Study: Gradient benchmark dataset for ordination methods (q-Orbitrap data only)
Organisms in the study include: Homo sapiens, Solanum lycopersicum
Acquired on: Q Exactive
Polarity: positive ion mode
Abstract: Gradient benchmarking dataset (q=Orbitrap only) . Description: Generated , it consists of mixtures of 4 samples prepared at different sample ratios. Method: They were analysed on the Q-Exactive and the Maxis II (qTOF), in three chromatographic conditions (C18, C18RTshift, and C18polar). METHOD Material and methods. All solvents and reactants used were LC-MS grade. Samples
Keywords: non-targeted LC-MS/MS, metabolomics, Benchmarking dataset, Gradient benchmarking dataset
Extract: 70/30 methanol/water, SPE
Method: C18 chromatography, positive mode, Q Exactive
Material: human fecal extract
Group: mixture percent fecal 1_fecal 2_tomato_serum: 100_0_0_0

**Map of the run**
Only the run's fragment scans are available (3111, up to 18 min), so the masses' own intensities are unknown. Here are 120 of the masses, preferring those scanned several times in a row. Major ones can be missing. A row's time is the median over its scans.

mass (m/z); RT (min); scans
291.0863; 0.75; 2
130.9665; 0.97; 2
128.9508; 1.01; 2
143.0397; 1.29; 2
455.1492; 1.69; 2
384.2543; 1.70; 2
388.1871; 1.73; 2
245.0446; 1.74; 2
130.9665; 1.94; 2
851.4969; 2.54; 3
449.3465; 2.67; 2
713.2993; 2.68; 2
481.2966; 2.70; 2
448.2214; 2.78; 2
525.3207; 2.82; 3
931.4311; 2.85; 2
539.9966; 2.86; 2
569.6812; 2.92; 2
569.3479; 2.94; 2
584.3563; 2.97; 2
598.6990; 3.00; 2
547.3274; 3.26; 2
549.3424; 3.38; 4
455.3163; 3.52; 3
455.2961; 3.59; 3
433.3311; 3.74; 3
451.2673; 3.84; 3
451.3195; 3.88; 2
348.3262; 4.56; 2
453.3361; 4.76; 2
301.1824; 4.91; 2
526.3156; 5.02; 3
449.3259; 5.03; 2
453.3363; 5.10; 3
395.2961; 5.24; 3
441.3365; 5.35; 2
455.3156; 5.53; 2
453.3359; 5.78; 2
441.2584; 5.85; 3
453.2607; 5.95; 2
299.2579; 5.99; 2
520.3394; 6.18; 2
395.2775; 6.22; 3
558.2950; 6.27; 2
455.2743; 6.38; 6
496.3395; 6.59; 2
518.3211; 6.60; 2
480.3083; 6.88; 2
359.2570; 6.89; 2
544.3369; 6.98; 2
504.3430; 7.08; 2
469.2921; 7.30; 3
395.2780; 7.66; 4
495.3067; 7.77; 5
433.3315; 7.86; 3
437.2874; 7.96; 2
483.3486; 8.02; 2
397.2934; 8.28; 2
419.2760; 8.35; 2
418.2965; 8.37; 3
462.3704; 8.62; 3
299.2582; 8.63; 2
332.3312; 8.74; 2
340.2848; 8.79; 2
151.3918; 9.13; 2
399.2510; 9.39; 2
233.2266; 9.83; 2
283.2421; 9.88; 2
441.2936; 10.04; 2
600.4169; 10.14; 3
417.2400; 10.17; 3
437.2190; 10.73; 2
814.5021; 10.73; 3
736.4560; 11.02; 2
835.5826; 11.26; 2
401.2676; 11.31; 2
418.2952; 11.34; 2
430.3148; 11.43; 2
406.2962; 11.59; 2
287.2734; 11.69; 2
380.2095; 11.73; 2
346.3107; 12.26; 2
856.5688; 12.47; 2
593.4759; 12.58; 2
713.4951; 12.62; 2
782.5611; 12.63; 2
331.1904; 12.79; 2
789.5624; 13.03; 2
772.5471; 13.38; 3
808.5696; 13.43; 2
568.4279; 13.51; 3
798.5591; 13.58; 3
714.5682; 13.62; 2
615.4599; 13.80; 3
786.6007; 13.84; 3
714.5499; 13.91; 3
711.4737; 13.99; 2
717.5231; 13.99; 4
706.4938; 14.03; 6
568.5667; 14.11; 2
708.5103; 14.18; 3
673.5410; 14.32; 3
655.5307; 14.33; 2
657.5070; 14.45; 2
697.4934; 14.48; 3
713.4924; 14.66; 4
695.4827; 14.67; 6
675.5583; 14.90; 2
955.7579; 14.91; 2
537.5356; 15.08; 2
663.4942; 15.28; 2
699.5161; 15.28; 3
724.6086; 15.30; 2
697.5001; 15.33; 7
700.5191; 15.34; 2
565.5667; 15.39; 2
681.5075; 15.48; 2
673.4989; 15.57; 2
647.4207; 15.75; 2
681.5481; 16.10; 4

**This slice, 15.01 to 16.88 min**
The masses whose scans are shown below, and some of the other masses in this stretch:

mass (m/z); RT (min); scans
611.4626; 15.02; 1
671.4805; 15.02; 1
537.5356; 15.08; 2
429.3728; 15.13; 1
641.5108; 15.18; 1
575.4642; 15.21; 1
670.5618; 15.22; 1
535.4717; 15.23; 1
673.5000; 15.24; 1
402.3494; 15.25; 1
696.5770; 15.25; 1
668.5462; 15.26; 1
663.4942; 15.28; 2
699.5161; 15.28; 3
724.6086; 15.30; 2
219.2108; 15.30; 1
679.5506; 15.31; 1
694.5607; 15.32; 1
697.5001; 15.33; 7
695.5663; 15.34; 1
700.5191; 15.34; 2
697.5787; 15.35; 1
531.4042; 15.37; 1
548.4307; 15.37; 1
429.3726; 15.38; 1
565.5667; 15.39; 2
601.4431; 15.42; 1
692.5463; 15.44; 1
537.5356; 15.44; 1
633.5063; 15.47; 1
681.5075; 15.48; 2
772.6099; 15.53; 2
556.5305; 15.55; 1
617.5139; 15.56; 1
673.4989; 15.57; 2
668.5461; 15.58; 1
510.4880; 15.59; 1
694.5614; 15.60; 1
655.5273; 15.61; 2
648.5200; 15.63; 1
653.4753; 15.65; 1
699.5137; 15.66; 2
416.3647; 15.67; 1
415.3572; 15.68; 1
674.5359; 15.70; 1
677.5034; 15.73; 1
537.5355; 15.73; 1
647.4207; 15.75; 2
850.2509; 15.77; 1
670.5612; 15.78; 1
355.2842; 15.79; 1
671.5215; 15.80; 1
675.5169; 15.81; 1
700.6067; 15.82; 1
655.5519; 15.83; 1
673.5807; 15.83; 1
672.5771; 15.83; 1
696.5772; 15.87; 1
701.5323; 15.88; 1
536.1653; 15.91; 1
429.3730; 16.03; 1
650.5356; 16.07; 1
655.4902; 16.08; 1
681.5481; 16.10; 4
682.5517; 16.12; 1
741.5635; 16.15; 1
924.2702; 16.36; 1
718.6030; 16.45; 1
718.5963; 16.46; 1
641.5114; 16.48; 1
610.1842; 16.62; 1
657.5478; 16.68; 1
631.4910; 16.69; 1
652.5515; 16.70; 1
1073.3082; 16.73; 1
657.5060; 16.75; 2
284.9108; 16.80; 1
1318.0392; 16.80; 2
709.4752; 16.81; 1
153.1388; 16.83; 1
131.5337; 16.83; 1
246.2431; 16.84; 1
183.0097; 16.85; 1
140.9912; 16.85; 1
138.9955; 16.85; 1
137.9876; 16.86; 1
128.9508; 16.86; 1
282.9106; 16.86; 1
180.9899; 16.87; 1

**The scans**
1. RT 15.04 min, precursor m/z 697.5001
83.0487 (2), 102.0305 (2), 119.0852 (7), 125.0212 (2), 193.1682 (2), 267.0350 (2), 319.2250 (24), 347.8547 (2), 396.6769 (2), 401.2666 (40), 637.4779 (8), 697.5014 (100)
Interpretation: Losses from the precursor: C2H4O2 to 637.4779. Small ions: 119.0852 C9H11+. Tentative formulas, best first: C41H70NaO7+ 0.24. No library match.

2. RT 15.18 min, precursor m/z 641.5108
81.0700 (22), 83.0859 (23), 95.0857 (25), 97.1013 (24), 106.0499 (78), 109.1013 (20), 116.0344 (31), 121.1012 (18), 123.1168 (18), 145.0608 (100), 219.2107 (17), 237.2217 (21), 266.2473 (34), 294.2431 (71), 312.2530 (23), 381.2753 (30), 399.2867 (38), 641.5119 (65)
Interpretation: Ion C36H69N2O7+, likely [M+H]+ of C36H68N2O7; structure open. (p = 0.98). Likely class: Carboxylic acids and derivatives.
Structure candidates for C36H68N2O7 [M+H]+, most likely first: CC(C)CCCCCCCCCCCC(=O)OC(CCCCCCCCCCC(C)C)CC(=O)NCC(=O)NC(CO)C(=O)O: 10%; Topostin D (D640), CCCCCCCCCCCCCC(CC(=O)NCC(=O)NC(CO)C(=O)O)OC(=O)CCCCCCCCCCCC(C)C: 8%; none of these: 82%
Assigned peaks: 641.5119: precursor; 381.2753: C21H37N2O4+; 312.2530: C18H34NO3+; 294.2431: C18H32NO2+; 266.2473: C17H32NO+; 237.2217: C16H29O+; 219.2107: C16H27+; 145.0608: C5H9N2O3+; 116.0344: C4H6NO3+; 109.1013: C8H13+; 106.0499: C3H8NO3+; 97.1013: C7H13+; 95.0857: C7H11+; 83.0859: C6H11+; 81.0700: C6H9+

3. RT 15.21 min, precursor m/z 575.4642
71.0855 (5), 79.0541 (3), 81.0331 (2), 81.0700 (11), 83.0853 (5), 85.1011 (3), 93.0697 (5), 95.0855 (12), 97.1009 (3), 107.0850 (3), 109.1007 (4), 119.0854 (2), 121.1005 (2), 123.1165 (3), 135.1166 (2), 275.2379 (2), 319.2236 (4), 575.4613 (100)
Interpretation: Ion C34H64NaO5+, likely [M+Na]+ of C34H64O5; structure open. (p = 0.77). Likely class: Glycerolipids.
Assigned peaks: 575.4613: precursor; 319.2236: C18H32NaO3+; 119.0854: C9H11+; 109.1007: C8H13+; 107.0850: C8H11+; 97.1009: C7H13+; 95.0855: C7H11+; 93.0697: C7H9+; 85.1011: C6H13+; 83.0853: C6H11+; 81.0700: C6H9+; 81.0331: C5H5O+; 79.0541: C6H7+; 71.0855: C5H11+

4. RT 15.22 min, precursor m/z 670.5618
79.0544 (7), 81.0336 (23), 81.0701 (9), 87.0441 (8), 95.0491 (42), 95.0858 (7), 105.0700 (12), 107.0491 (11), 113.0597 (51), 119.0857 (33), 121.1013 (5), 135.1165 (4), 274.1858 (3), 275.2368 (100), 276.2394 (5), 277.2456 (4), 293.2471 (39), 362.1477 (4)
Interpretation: C39H76NO7+ fits the precursor's mass; [M+H]+ of C39H75NO7. Structure not assigned.
Assigned peaks: 293.2471: C19H33O2+; 275.2368: C19H31O+; 119.0857: C9H11+; 113.0597: C6H9O2+; 107.0491: C7H7O+; 105.0700: C8H9+; 95.0858: C7H11+; 95.0491: C6H7O+; 87.0441: C4H7O2+; 81.0701: C6H9+; 81.0336: C5H5O+; 79.0544: C6H7+

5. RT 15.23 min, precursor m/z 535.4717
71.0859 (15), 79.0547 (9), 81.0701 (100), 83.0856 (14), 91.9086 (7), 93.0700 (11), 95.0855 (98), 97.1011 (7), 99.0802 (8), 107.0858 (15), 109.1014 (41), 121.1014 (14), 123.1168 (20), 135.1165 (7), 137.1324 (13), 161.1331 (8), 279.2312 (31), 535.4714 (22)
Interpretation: Comes out with scan 3, and together they fit one molecule, C34H64O5, as [M+Na]+ there and [M+H-H2O]+ here. The ion is then C34H63O4+.
Assigned peaks: 535.4714: precursor; 279.2312: C18H31O2+; 161.1331: C12H17+; 137.1324: C10H17+; 109.1014: C8H13+; 107.0858: C8H11+; 99.0802: C6H11O+; 97.1011: C7H13+; 95.0855: C7H11+; 93.0700: C7H9+; 83.0856: C6H11+; 81.0701: C6H9+; 79.0547: C6H7+; 71.0859: C5H11+

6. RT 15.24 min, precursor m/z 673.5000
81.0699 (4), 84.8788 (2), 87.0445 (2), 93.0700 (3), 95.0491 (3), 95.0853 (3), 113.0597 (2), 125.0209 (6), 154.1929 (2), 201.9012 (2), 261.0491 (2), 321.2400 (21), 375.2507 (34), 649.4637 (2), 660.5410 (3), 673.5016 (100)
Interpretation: Small ions: 113.0597 C6H9O2+, 95.0853 C7H11+, 95.0491 C6H7O+, 93.0700 C7H9+, 87.0445 C4H7O2+, 81.0699 C6H9+. Tentative formulas, best first: C39H70NaO7+ 0.10. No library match.

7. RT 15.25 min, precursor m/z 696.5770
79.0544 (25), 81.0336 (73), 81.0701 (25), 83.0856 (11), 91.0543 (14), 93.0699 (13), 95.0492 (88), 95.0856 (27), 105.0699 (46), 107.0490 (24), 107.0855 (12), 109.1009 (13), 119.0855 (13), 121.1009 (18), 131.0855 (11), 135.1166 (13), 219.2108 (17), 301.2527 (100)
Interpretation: Ion formula probably C41H78NO7+. (p = 0.65).
Assigned peaks: 301.2527: C21H33O+; 219.2108: C16H27+; 131.0855: C10H11+; 119.0855: C9H11+; 109.1009: C8H13+; 107.0855: C8H11+; 107.0490: C7H7O+; 105.0699: C8H9+; 95.0856: C7H11+; 95.0492: C6H7O+; 93.0699: C7H9+; 91.0543: C7H7+; 83.0856: C6H11+; 81.0701: C6H9+; 81.0336: C5H5O+; 79.0544: C6H7+

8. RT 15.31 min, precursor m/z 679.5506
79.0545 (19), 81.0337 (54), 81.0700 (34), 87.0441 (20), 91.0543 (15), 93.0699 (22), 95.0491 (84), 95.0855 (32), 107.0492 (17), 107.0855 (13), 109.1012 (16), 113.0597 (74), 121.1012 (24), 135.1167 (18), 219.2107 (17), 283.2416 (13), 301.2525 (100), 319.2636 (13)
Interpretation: C41H75O7+ fits the precursor's mass; [M+H]+ of C41H74O7. Structure not assigned.
Assigned peaks: 319.2636: C21H35O2+; 301.2525: C21H33O+; 283.2416: C21H31+; 219.2107: C16H27+; 113.0597: C6H9O2+; 109.1012: C8H13+; 107.0855: C8H11+; 107.0492: C7H7O+; 95.0855: C7H11+; 95.0491: C6H7O+; 93.0699: C7H9+; 91.0543: C7H7+; 87.0441: C4H7O2+; 81.0700: C6H9+; 81.0337: C5H5O+; 79.0545: C6H7+

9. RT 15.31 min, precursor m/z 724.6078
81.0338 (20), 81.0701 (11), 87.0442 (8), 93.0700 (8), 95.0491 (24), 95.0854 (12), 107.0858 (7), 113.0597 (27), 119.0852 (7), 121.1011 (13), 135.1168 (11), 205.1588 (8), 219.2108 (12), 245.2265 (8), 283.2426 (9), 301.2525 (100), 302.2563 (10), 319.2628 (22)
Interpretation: Tentative formulas, best first: C43H82NO7+ 0.84. The first would be C43H81NO7 as [M+H]+. Under C43H82NO7+: peaks explained: 319.2628 C21H35O2+, 301.2525 C21H33O+, 283.2426 C21H31+, 245.2265 C18H29+, 219.2108 C16H27+, 205.1588 C14H21O+, 119.0852 C9H11+, 113.0597 C6H9O2+, 107.0858 C8H11+, 95.0854 C7H11+, 95.0491 C6H7O+, 93.0700 C7H9+, 87.0442 C4H7O2+, 81.0701 C6H9+, 81.0338 C5H5O+. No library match.

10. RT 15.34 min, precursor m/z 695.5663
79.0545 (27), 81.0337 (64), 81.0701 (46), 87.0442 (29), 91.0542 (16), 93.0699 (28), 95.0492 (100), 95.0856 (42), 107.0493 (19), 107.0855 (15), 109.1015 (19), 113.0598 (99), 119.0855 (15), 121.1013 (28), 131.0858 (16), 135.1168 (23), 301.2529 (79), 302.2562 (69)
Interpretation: Small ions: 131.0858 C10H11+, 119.0855 C9H11+, 113.0598 C6H9O2+, 109.1015 C8H13+, 107.0855 C8H11+, 107.0493 C7H7O+, 95.0856 C7H11+, 95.0492 C6H7O+, 93.0699 C7H9+, 91.0542 C7H7+, 87.0442 C4H7O2+, 81.0701 C6H9+, 81.0337 C5H5O+, 79.0545 C6H7+. No confident formula. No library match.

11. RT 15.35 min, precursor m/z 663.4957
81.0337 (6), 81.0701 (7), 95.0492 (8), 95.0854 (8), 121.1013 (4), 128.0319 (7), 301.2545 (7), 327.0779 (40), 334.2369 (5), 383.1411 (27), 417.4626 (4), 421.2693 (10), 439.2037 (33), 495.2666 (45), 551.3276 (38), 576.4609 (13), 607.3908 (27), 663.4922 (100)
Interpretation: Small ions: 95.0854 C7H11+, 95.0492 C6H7O+, 81.0701 C6H9+, 81.0337 C5H5O+. No confident formula. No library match.

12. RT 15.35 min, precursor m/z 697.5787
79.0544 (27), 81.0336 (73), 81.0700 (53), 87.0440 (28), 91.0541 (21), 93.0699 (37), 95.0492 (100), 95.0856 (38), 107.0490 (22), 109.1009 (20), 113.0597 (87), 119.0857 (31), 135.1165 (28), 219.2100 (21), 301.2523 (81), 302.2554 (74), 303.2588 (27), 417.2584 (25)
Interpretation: Small ions: 119.0857 C9H11+, 113.0597 C6H9O2+, 109.1009 C8H13+, 107.0490 C7H7O+, 95.0856 C7H11+, 95.0492 C6H7O+, 93.0699 C7H9+, 91.0541 C7H7+, 87.0440 C4H7O2+, 81.0700 C6H9+, 81.0336 C5H5O+, 79.0544 C6H7+. Tentative formulas, best first: C45H77O5+ 0.13. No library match.

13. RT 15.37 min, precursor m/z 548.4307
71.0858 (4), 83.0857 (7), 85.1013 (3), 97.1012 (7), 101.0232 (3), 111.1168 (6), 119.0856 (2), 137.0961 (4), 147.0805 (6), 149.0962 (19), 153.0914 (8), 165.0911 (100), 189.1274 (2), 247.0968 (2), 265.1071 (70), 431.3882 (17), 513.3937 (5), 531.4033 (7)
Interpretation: vitamin e succinate, Cc1c(C)c2c(c(C)c1OC(=O)CCC(=O)O)CCC(C)(CCCC(C)CCCC(C)CCCC(C)C)O2 or a close isomer (C33H54O5, [M+NH4]+). (p = 0.99). Likely class: Prenol lipids.
Structure candidates for C33H54O5 [M+NH4]+, most likely first: vitamin e succinate, Cc1c(C)c2c(c(C)c1OC(=O)CCC(=O)O)CCC(C)(CCCC(C)CCCC(C)CCCC(C)C)O2: 36%; Cc1c(C)c(OC(=O)CCC(=O)O)c(C)c2c1CCC(C)(CCCC(C)CCCC(C)CCCC(C)C)O2: 9%; COC(=O)CC(=O)Oc1c(C)c(C)c2c(c1C)CCC(C)(CCCC(C)CCCC(C)CCCC(C)C)O2: 6%; CC(=O)OCC(=O)Oc1c(C)c(C)c2c(c1C)CCC(C)(CCCC(C)CCCC(C)CCCC(C)C)O2: 6%; C=CC(O)OC(=O)Oc1c(C)c(C)c2c(c1C)CCC(C)(CCCC(C)CCCC(C)CCCC(C)C)O2: 3%; none of these: 40%
Assigned peaks: 531.4033: C33H55O5+ (loss of NH3); 513.3937: C33H53O4+ (loss of H2O + NH3); 431.3882: C29H51O2+; 265.1071: C14H17O5+; 165.0911: C10H13O2+; 153.0914: C9H13O2+; 149.0962: C10H13O+; 147.0805: C10H11O+; 137.0961: C9H13O+; 111.1168: C8H15+; 97.1012: C7H13+; 83.0857: C6H11+; 71.0858: C5H11+

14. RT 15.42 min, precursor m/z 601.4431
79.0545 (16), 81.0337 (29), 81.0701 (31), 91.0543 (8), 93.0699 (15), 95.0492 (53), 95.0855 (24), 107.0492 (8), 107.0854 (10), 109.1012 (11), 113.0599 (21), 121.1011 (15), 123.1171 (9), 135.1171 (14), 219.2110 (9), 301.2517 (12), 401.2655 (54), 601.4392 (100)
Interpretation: Small ions: 113.0599 C6H9O2+, 109.1012 C8H13+, 107.0854 C8H11+, 107.0492 C7H7O+, 95.0855 C7H11+, 95.0492 C6H7O+, 93.0699 C7H9+, 91.0543 C7H7+, 81.0701 C6H9+, 81.0337 C5H5O+, 79.0545 C6H7+. Tentative formulas, best first: C32H61N2O8+ 0.13. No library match.

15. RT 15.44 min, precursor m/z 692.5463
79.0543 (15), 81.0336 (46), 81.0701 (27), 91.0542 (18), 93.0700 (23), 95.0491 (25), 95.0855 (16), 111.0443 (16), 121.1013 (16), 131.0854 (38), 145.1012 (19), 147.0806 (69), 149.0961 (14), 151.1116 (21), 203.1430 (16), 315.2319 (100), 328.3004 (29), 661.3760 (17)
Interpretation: Tentative formulas, best first: C41H74NO7+ 0.87. The first would be C41H73NO7 as [M+H]+. Under C41H74NO7+: assigned product ions: 328.3004 C23H38N+, 315.2319 C21H31O2+, 203.1430 C14H19O+, 151.1116 C10H15O+, 149.0961 C10H13O+, 147.0806 C10H11O+, 145.1012 C11H13+, 131.0854 C10H11+, 111.0443 C6H7O2+, 95.0855 C7H11+, 95.0491 C6H7O+, 93.0700 C7H9+, 91.0542 C7H7+, 81.0701 C6H9+, 81.0336 C5H5O+, 79.0543 C6H7+. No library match.

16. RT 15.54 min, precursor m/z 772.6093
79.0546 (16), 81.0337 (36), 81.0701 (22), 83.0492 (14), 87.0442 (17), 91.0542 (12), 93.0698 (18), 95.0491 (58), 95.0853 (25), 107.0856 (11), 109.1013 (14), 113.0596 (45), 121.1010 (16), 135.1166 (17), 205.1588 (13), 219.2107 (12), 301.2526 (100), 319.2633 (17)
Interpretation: Small ions: 113.0596 C6H9O2+, 109.1013 C8H13+, 107.0856 C8H11+, 95.0853 C7H11+, 95.0491 C6H7O+, 93.0698 C7H9+, 91.0542 C7H7+, 87.0442 C4H7O2+, 83.0492 C5H7O+, 81.0701 C6H9+, 81.0337 C5H5O+, 79.0546 C6H7+. No confident formula. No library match.

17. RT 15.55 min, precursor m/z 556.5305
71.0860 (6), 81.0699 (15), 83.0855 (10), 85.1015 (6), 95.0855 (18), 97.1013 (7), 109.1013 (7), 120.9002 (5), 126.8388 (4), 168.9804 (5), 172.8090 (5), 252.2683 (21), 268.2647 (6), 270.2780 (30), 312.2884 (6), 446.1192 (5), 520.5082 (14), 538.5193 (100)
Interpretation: Ion C34H70NO4+, likely [M+H]+ of C34H69NO4; structure open. (p = 0.96). Likely class: Sphingolipids.
Assigned peaks: 538.5193: C34H68NO3+ (loss of H2O); 520.5082: C34H66NO2+ (loss of 2 H2O); 252.2683: C17H34N+; 109.1013: C8H13+; 97.1013: C7H13+; 95.0855: C7H11+; 85.1015: C6H13+; 83.0855: C6H11+; 81.0699: C6H9+; 71.0860: C5H11+

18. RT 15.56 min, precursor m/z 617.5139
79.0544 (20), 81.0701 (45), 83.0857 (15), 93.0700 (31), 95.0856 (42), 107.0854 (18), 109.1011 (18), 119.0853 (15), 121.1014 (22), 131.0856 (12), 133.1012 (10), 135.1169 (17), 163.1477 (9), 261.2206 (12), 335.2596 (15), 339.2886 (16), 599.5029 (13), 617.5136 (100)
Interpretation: Level 3: related to DG 36:6, with +H4 (+4.0313 Da). That gives C39H68O5 ([M+H]+). The formula is firmer than the structure.
Assigned peaks: 617.5136: precursor; 339.2886: C21H39O3+; 261.2206: C18H29O+; 163.1477: C12H19+; 131.0856: C10H11+; 119.0853: C9H11+; 109.1011: C8H13+; 107.0854: C8H11+; 95.0856: C7H11+; 93.0700: C7H9+; 83.0857: C6H11+; 81.0701: C6H9+; 79.0544: C6H7+

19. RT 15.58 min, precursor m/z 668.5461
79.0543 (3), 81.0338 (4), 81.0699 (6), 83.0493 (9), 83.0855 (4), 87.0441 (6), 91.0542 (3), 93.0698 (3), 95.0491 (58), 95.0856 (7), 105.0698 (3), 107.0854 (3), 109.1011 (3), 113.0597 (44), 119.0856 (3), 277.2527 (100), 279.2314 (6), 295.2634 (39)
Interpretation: Ion C39H74NO7+, likely [M+NH4]+ of C39H70O7; structure open. (p = 0.87). Likely class: Fatty Acyls.
Structure candidates for C39H70O7 [M+NH4]+, most likely first: calamistrin B, CCCCCCCCCCCCC(O)C1CCC(C(CC(O)CCCCCCCCCCCCC2=CC(C)OC2=O)OC(C)=O)O1: 6%; CCCCCCCCCCCCCCC(O)C1CCC(C(CC(O)CCCCCCCCCCC2=CC(C)OC2=O)OC(C)=O)O1: 4%; none of these: 90%
Assigned peaks: 295.2634: C19H35O2+; 279.2314: C18H31O2+; 277.2527: C19H33O+; 113.0597: C6H9O2+; 95.0856: C7H11+; 95.0491: C6H7O+; 87.0441: C4H7O2+; 83.0855: C6H11+; 83.0493: C5H7O+; 81.0699: C6H9+

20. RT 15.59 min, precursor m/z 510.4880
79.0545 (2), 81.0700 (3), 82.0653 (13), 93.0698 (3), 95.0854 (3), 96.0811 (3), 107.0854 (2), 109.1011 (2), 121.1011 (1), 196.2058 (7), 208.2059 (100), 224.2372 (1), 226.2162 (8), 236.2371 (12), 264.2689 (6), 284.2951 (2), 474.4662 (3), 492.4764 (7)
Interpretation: Ion C32H64NO3+, likely [M+H]+ of C32H63NO3; structure open. (p = 0.96). Likely class: Sphingolipids.
Assigned peaks: 492.4764: C32H62NO2+ (loss of H2O); 264.2689: C18H34N+; 236.2371: C16H30N+; 226.2162: C14H28NO+; 208.2059: C14H26N+; 196.2058: C13H26N+; 82.0653: C5H8N+

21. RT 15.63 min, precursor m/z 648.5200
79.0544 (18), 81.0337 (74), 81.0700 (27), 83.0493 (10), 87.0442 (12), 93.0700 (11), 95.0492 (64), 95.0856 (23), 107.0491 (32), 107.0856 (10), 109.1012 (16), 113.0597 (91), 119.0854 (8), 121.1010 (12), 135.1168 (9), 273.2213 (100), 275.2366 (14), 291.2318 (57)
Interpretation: Ion formula probably C39H70NO6+. (p = 0.54).
Assigned peaks: 291.2318: C19H31O2+; 275.2366: C19H31O+; 273.2213: C19H29O+; 119.0854: C9H11+; 113.0597: C6H9O2+; 109.1012: C8H13+; 107.0856: C8H11+; 107.0491: C7H7O+; 95.0856: C7H11+; 95.0492: C6H7O+; 93.0700: C7H9+; 87.0442: C4H7O2+; 83.0493: C5H7O+; 81.0700: C6H9+; 81.0337: C5H5O+; 79.0544: C6H7+

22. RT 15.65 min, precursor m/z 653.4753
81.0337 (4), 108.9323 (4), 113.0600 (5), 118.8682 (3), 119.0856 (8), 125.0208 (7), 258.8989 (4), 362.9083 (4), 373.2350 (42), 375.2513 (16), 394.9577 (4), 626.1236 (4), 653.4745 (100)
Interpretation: Ion formula probably C39H66NaO6+. (p = 0.55).
Assigned peaks: 653.4745: precursor; 375.2513: C21H36NaO4+; 373.2350: C21H34NaO4+; 125.0208: C4H6NaO3+; 119.0856: C9H11+; 113.0600: C6H9O2+; 81.0337: C5H5O+

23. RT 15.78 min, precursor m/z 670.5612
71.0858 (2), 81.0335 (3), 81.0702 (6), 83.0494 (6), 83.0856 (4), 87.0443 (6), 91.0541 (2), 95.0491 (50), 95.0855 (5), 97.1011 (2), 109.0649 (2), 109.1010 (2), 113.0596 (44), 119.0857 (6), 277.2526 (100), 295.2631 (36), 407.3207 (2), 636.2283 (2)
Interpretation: Ion C39H76NO7+; neutral C39H75NO7, RDBE 3; structure open.
Assigned peaks: 295.2631: C19H35O2+; 277.2526: C19H33O+; 119.0857: C9H11+; 113.0596: C6H9O2+; 95.0855: C7H11+; 95.0491: C6H7O+; 87.0443: C4H7O2+; 83.0494: C5H7O+; 81.0702: C6H9+

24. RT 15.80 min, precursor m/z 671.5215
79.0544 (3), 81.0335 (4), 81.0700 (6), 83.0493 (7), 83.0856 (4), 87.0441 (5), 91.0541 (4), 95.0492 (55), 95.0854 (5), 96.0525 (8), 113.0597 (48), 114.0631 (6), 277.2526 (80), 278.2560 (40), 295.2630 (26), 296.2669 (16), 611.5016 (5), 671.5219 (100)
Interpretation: Small ions: 113.0597 C6H9O2+, 95.0854 C7H11+, 95.0492 C6H7O+, 87.0441 C4H7O2+, 83.0856 C6H11+, 83.0493 C5H7O+, 81.0700 C6H9+, 81.0335 C5H5O+. No confident formula. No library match.

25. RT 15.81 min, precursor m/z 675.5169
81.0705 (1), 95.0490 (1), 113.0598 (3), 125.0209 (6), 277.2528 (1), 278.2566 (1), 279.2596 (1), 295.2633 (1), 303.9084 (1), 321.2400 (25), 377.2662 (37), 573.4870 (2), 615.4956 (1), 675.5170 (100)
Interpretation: Small ions: 113.0598 C6H9O2+. Tentative formulas, best first: C39H72NaO7+ 0.49. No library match.

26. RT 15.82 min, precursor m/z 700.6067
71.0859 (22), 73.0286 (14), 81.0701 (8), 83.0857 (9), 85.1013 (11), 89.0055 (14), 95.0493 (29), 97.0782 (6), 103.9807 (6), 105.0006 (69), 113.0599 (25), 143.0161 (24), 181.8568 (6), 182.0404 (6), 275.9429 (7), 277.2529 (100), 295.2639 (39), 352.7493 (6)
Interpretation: Small ions: 113.0599 C6H9O2+, 95.0493 C6H7O+, 85.1013 C6H13+, 83.0857 C6H11+, 81.0701 C6H9+, 73.0286 C3H5O2+, 71.0859 C5H11+. Tentative formulas, best first: C45H82NO2S+ 0.10. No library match.

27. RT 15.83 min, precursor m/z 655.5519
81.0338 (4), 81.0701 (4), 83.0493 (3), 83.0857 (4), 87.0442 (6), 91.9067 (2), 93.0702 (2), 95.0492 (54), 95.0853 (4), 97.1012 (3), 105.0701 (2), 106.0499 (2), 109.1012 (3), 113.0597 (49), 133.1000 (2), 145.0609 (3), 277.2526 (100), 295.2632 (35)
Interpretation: Tentative formulas, best first: C39H75O7+ 0.65; C40H71N4O3+ 0.11. The first would be C39H74O7 as [M+H]+. Under C39H75O7+: fragment formulas: 295.2632 C19H35O2+, 277.2526 C19H33O+, 113.0597 C6H9O2+, 95.0492 C6H7O+, 87.0442 C4H7O2+, 81.0338 C5H5O+. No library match.

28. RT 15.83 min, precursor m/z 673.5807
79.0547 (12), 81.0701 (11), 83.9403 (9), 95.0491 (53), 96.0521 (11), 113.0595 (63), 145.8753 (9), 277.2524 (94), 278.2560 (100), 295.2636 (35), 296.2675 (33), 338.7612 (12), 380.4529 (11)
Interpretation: Small ions: 113.0595 C6H9O2+, 95.0491 C6H7O+, 81.0701 C6H9+, 79.0547 C6H7+. No confident formula. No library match.

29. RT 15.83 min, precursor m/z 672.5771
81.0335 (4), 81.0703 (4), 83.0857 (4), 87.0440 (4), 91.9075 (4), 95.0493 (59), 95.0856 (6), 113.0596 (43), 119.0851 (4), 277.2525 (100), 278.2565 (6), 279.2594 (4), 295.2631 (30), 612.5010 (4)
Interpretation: Formula only (level 4): ion C39H78NO7+; adduct uncertain.
Assigned peaks: 295.2631: C19H35O2+; 277.2525: C19H33O+; 113.0596: C6H9O2+; 95.0856: C7H11+; 95.0493: C6H7O+; 83.0857: C6H11+; 81.0703: C6H9+; 81.0335: C5H5O+

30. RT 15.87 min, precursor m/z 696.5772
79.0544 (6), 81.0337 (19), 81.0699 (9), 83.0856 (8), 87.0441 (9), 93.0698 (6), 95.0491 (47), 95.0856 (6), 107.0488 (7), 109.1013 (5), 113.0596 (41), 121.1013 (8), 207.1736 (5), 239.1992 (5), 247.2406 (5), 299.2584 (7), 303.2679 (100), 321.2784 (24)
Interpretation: Ion formula probably C41H78NO7+. (p = 0.53).
Assigned peaks: 321.2784: C21H37O2+; 303.2679: C21H35O+; 299.2584: C18H35O3+; 207.1736: C14H23O+; 113.0596: C6H9O2+; 109.1013: C8H13+; 107.0488: C7H7O+; 95.0856: C7H11+; 95.0491: C6H7O+; 93.0698: C7H9+; 87.0441: C4H7O2+; 83.0856: C6H11+; 81.0699: C6H9+; 81.0337: C5H5O+; 79.0544: C6H7+

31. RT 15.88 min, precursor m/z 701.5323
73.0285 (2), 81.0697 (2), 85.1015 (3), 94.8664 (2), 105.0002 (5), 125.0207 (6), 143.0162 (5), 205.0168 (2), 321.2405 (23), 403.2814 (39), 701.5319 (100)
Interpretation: Small ions: 85.1015 C6H13+, 73.0285 C3H5O2+. No confident formula. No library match.

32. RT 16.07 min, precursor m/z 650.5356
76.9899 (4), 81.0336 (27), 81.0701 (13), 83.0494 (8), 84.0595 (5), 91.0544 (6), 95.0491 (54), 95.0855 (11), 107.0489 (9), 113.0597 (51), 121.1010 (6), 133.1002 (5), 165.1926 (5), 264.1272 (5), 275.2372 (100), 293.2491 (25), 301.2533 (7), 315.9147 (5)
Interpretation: Ion C39H72NO6+; neutral C39H68O6, RDBE 6; structure open.
Assigned peaks: 301.2533: C21H33O+; 275.2372: C19H31O+; 113.0597: C6H9O2+; 107.0489: C7H7O+; 95.0855: C7H11+; 95.0491: C6H7O+; 91.0544: C7H7+; 83.0494: C5H7O+; 81.0701: C6H9+; 81.0336: C5H5O+

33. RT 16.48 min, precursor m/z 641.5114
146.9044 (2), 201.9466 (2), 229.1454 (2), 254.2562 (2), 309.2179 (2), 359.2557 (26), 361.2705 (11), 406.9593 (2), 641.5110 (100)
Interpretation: Ion formula probably C39H70NaO5+.
Assigned peaks: 641.5110: precursor; 361.2705: C21H38NaO3+; 359.2557: C21H36NaO3+; 309.2179: C20H30NaO+

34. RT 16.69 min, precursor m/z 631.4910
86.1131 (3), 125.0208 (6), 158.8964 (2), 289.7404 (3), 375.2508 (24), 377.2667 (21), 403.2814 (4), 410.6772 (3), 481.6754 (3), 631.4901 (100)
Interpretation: Ion formula probably C37H68NaO6+. (p = 0.70).
Assigned peaks: 631.4901: precursor; 403.2814: C23H40NaO4+; 377.2667: C21H38NaO4+; 375.2508: C21H36NaO4+; 125.0208: C4H6NaO3+

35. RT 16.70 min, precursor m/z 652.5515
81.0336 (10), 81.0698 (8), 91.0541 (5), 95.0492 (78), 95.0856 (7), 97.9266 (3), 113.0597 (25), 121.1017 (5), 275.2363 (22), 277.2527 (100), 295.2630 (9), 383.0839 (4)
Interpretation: Ion C39H74NO6+, likely [M+NH4]+ of C39H70O6; structure open. (p = 0.79).
Structure candidates for C39H70O6 [M+NH4]+, most likely first: CCCCCCCCCCCCC(O)C1CCC(C2CCC(C(O)CCCCCCCCCCCCC3=CC(C)OC3=O)O2)O1 (in silico): 16%; none of these: 84%
Assigned peaks: 295.2630: C19H35O2+; 277.2527: C19H33O+; 275.2363: C19H31O+; 113.0597: C6H9O2+; 95.0856: C7H11+; 95.0492: C6H7O+; 91.0541: C7H7+; 81.0698: C6H9+; 81.0336: C5H5O+

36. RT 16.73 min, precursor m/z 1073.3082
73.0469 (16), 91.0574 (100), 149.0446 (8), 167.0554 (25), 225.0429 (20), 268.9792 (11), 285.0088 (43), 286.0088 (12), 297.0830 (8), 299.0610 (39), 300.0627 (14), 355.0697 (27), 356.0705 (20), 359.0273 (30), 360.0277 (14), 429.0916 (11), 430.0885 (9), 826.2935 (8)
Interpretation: Likely siloxane background ion. (p = 0.95)

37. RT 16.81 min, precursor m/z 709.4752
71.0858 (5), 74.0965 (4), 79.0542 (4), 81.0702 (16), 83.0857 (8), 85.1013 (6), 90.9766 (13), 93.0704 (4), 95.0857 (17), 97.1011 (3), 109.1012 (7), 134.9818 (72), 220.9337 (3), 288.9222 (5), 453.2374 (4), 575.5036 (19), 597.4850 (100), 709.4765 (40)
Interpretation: Ion C38H71NaO8P+, likely [M+Na]+ of C38H71O8P; structure open. (p = 0.97). Likely class: Glycerophospholipids.
Assigned peaks: 709.4765: precursor; 575.5036: C37H67O4+; 134.9818: CH5NaO4P+; 109.1012: C8H13+; 95.0857: C7H11+; 85.1013: C6H13+; 83.0857: C6H11+; 81.0702: C6H9+; 71.0858: C5H11+

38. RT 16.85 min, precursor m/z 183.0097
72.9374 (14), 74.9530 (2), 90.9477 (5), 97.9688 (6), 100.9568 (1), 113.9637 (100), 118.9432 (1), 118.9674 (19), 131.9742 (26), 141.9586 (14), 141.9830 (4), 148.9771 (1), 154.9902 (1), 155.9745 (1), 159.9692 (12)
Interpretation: Likely inorganic or metal-containing ion. (p = 0.80)

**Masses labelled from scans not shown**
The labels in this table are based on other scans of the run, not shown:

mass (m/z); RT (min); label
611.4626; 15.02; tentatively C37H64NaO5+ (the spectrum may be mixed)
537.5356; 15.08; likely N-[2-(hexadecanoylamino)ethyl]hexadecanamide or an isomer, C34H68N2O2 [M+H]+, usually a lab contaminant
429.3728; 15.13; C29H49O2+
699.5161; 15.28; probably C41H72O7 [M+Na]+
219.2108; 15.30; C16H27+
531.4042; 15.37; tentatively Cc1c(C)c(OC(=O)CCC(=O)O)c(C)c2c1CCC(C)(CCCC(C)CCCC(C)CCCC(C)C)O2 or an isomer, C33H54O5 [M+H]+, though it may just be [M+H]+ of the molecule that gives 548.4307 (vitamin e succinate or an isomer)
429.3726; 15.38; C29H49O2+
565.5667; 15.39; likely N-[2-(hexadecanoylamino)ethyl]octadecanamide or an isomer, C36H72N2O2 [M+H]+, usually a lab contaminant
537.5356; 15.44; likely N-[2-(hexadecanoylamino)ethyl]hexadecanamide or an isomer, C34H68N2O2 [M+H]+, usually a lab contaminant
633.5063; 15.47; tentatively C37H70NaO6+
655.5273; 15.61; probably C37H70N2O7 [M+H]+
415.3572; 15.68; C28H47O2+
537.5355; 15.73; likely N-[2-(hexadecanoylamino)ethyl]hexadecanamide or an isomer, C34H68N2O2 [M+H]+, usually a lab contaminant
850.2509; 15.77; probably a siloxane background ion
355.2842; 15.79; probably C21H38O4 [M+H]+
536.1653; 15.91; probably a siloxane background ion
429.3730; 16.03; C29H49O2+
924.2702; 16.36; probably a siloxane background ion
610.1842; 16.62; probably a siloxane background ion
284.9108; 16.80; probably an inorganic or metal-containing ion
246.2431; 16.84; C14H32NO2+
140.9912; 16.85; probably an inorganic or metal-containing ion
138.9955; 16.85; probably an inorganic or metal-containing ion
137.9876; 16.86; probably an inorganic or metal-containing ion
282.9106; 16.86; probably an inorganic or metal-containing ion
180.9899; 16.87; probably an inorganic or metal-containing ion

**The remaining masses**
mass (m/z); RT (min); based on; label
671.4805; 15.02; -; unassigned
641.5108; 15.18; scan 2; probably C36H68N2O7 [M+H]+
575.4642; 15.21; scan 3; probably C34H64O5 [M+Na]+
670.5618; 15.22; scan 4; probably C39H75NO7 [M+H]+
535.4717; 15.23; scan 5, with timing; probably [M+H-H2O]+ of the molecule that gives 575.4642 (C34H64O5)
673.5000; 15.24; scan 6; unassigned
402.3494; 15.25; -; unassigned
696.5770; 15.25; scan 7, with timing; probably [M+NH4]+ of the molecule that gives 679.5506 (C41H74O7)
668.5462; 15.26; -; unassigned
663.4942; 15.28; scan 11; unassigned
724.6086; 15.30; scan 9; unassigned
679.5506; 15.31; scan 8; probably C41H74O7 [M+H]+
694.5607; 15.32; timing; probably [M+NH4]+ of the molecule that gives 699.5161 (C41H72O7)
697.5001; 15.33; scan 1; unassigned
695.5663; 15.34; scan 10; unassigned
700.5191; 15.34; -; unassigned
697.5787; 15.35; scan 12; unassigned
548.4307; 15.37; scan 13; vitamin e succinate or an isomer, C33H54O5 [M+NH4]+
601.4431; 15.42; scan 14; unassigned
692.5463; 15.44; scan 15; unassigned
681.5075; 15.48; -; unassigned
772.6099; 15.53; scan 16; unassigned
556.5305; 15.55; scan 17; probably C34H69NO4 [M+H]+
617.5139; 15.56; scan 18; probably C39H68O5 [M+H]+
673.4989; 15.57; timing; probably [M+Na]+ of the molecule that gives 668.5461 (C39H70O7)
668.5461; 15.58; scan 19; probably C39H70O7 [M+NH4]+
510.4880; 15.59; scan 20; probably C32H63NO3 [M+H]+
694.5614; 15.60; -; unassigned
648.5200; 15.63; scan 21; tentatively C39H70NO6+
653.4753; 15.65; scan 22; tentatively C39H66NaO6+
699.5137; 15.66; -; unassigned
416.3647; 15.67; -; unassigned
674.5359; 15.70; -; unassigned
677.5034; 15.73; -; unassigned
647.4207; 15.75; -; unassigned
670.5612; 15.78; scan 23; C39H76NO7+
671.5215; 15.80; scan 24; unassigned
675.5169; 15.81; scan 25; unassigned
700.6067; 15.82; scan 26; unassigned
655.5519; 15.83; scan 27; unassigned
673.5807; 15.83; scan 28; unassigned
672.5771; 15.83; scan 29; C39H78NO7+
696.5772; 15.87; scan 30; tentatively C41H78NO7+
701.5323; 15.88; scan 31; unassigned
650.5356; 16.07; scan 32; C39H72NO6+
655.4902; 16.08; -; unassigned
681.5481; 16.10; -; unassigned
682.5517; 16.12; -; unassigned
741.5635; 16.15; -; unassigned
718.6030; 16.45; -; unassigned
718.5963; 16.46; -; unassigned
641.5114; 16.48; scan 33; tentatively C39H70NaO5+
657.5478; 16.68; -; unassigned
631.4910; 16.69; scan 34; tentatively C37H68NaO6+
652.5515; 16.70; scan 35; probably C39H70O6 [M+NH4]+
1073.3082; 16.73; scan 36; probably a siloxane background ion
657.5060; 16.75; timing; probably [M+Na]+ of the molecule that gives 652.5515 (C39H70O6)
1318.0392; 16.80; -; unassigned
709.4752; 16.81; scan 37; probably C38H71O8P [M+Na]+
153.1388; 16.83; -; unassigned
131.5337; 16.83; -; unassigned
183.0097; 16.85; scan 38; probably an inorganic or metal-containing ion
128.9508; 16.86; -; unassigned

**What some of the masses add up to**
- At 15.21 min, 2 masses probably come from one molecule, C34H64O5: 575.4642 [M+Na]+ and 535.4717 [M+H-H2O]+.
- At 15.28 min, 2 masses probably come from one molecule, C41H72O7: 699.5161 [M+Na]+ and 694.5607 [M+NH4]+.
- At 15.31 min, 2 masses probably come from one molecule, C41H74O7: 679.5506 [M+H]+ and 696.5770 [M+NH4]+.
- At 15.58 min, 2 masses probably come from one molecule, C39H70O7: 668.5461 [M+NH4]+ and 673.4989 [M+Na]+.
- At 16.70 min, 2 masses probably come from one molecule, C39H70O6: 652.5515 [M+NH4]+ and 657.5060 [M+Na]+.